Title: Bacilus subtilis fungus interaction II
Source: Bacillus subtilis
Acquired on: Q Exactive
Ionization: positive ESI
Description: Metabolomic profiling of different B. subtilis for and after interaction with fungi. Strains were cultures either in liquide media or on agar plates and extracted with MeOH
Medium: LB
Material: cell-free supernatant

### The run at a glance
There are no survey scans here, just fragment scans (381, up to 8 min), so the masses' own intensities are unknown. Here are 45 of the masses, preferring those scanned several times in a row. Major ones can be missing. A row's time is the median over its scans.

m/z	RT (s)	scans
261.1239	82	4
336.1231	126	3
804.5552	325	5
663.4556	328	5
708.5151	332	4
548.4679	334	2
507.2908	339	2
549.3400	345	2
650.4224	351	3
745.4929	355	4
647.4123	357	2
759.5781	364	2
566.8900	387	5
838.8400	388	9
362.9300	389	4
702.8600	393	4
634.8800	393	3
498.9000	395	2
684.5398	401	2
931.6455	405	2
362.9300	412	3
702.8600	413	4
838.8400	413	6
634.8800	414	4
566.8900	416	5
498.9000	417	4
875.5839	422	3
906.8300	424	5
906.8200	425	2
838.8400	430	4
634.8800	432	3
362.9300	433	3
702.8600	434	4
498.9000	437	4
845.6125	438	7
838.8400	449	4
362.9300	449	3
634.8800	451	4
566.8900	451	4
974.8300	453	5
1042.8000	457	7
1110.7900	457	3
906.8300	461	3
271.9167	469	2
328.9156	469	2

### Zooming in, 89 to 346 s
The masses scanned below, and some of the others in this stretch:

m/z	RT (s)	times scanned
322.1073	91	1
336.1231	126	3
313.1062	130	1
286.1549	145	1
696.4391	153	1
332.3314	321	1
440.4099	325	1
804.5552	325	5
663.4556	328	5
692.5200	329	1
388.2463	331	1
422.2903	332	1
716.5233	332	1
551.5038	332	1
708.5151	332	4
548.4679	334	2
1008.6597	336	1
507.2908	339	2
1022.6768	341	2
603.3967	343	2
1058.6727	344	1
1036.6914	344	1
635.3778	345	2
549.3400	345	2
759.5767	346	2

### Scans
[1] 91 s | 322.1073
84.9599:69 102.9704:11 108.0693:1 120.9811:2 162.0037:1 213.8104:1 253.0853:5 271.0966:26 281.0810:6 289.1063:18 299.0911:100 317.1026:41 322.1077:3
Likely calcium adduct ion: CaC13H20N3O4+.

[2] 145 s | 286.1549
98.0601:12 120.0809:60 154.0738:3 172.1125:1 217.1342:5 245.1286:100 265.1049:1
No annotation.

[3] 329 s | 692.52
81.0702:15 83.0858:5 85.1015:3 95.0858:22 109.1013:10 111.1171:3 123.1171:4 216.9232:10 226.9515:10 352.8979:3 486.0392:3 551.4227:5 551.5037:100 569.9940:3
No annotation.

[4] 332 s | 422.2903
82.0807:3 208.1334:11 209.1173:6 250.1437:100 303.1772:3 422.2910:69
No confident match or formula.

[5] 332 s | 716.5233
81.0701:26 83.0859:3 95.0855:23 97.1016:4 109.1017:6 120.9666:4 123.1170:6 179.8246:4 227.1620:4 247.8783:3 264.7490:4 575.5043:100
[M+H]+ of PE 34:2, C39H74NO8P (rule-based lipid annotation).
Peak assignments:
- 81.0701 C6H9+
- 95.0855 C7H11+
- 97.1016 C7H13+
- 109.1017 C8H13+
- 123.1170 C9H15+
- 575.5043 C37H67O4+ (loss of C2H8NO4P)

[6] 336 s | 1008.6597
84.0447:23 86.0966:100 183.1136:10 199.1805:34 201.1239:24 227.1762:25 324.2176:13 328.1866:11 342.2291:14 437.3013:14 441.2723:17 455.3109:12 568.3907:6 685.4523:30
Neutral formula C51H89N7O13 ([M+H]+); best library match Surfactin A, SMILES C1(=O)NC(C(C)C)C(=O)NC(CC(=O)O)C(=O)NC(CC(C)C)C(=O)NC(CC(C)C)C(=O)OC(CCCCCCCC(C)C)CC(=O)NC(CCC(=O)O)C(=O)NC(CC(C)C)C(=O)NC1CC(C)C. A positional isomer or stereoisomer could give the same spectrum.
Peak assignments:
- 84.0447 C4H6NO+
- 86.0966 C5H12N+
- 183.1136 C9H15N2O2+
- 199.1805 C11H23N2O+
- 201.1239 C9H17N2O3+
- 227.1762 C12H23N2O2+
- 324.2176 C18H30NO4+
- 328.1866 C15H26N3O5+
- 437.3013 C24H41N2O5+
- 441.2723 C21H37N4O6+
- 568.3907 C25H54N5O9+

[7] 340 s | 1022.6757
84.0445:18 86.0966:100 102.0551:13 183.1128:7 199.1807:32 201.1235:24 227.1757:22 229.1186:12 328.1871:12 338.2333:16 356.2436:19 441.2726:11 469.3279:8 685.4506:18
[M+H]+, C52H91N7O13, CC(C)CCCCCCCCC1CC(=O)NC(CCC(=O)O)C(=O)NC(CC(C)C)C(=O)NC(CC(C)C)C(=O)NC(C(C)C)C(=O)NC(CC(=O)O)C(=O)NC(CC(C)C)C(=O)NC(CC(C)C)C(=O)O1, Surfactin B [level 2] Chain, branch and double-bond positions are not determined.
Peak assignments:
- 84.0445 C4H6NO+
- 86.0966 C5H12N+
- 102.0551 C4H8NO2+
- 183.1128 C9H15N2O2+
- 199.1807 C11H23N2O+
- 201.1235 C9H17N2O3+
- 227.1757 C12H23N2O2+
- 229.1186 C10H17N2O4+
- 328.1871 C15H26N3O5+
- 338.2333 C19H32NO4+
- 356.2436 C19H34NO5+

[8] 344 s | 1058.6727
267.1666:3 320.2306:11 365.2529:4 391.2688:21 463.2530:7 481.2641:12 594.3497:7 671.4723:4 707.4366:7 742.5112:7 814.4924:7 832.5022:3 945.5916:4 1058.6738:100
Tentative: Surfactin C (C53H93N7O13, [M+Na]+), CC(C)CCCCCCCCCC1CC(=O)NC(CCC(=O)O)C(=O)NC(CC(C)C)C(=O)NC(CC(C)C)C(=O)NC(C(C)C)C(=O)NC(CC(=O)O)C(=O)NC(CC(C)C)C(=O)NC(CC(C)C)C(=O)O1, or a close isomer. Chain isomers are possible.
Peak assignments:
- 267.1666 C9H23N4O5+
- 1058.6738 precursor

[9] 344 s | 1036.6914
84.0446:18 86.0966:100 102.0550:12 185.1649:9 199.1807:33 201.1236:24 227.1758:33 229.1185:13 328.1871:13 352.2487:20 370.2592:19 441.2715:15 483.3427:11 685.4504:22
Comes out with scan 8, and together they fit one molecule, C53H93N7O13, as [M+Na]+ there and [M+H]+ here. Level 2: Surfactin C | C53H93N7O13 | [M+H]+ | CC(C)CCCCCCCCCC1CC(=O)NC(CCC(=O)O)C(=O)NC(CC(C)C)C(=O)NC(CC(C)C)C(=O)NC(C(C)C)C(=O)NC(CC(=O)O)C(=O)NC(CC(C)C)C(=O)NC(CC(C)C)C(=O)O1 The spectrum does not place double bonds or branches.
Peak assignments:
- 84.0446 C4H6NO+
- 86.0966 C5H12N+
- 102.0550 C4H8NO2+
- 185.1649 C10H21N2O+
- 199.1807 C11H23N2O+
- 201.1236 C9H17N2O3+
- 227.1758 C12H23N2O2+
- 229.1185 C10H17N2O4+
- 328.1871 C15H26N3O5+
- 352.2487 C20H34NO4+
- 370.2592 C20H36NO5+
- 483.3427 C26H47N2O6+

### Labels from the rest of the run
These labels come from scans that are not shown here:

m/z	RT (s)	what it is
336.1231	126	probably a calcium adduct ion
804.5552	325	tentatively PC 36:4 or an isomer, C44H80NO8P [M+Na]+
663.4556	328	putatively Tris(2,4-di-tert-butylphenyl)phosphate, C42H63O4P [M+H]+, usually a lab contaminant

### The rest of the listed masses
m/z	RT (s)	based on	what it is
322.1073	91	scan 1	probably a calcium adduct ion
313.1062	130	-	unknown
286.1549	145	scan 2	unknown
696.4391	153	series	likely an ethoxylated polymer, one of a series with steps of C2H4O
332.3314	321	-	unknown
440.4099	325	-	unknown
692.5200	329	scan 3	unknown
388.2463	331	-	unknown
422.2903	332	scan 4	unknown
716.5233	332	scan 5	PE 34:2, C39H74NO8P [M+H]+
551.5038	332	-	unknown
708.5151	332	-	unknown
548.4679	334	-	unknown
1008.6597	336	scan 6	putatively Surfactin A or an isomer, C51H89N7O13 [M+H]+
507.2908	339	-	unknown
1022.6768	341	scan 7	putatively Surfactin B or an isomer, C52H91N7O13 [M+H]+
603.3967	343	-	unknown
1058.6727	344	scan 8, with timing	probably [M+Na]+ of the molecule that gives 1036.6914 (putatively Surfactin C or an isomer)
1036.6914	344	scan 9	putatively Surfactin C or an isomer, C53H93N7O13 [M+H]+
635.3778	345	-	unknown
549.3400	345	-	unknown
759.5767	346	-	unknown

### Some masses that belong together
- At 344 s, 2 masses probably come from one molecule, putatively Surfactin C or an isomer (C53H93N7O13): 1036.6914 [M+H]+ and 1058.6727 [M+Na]+.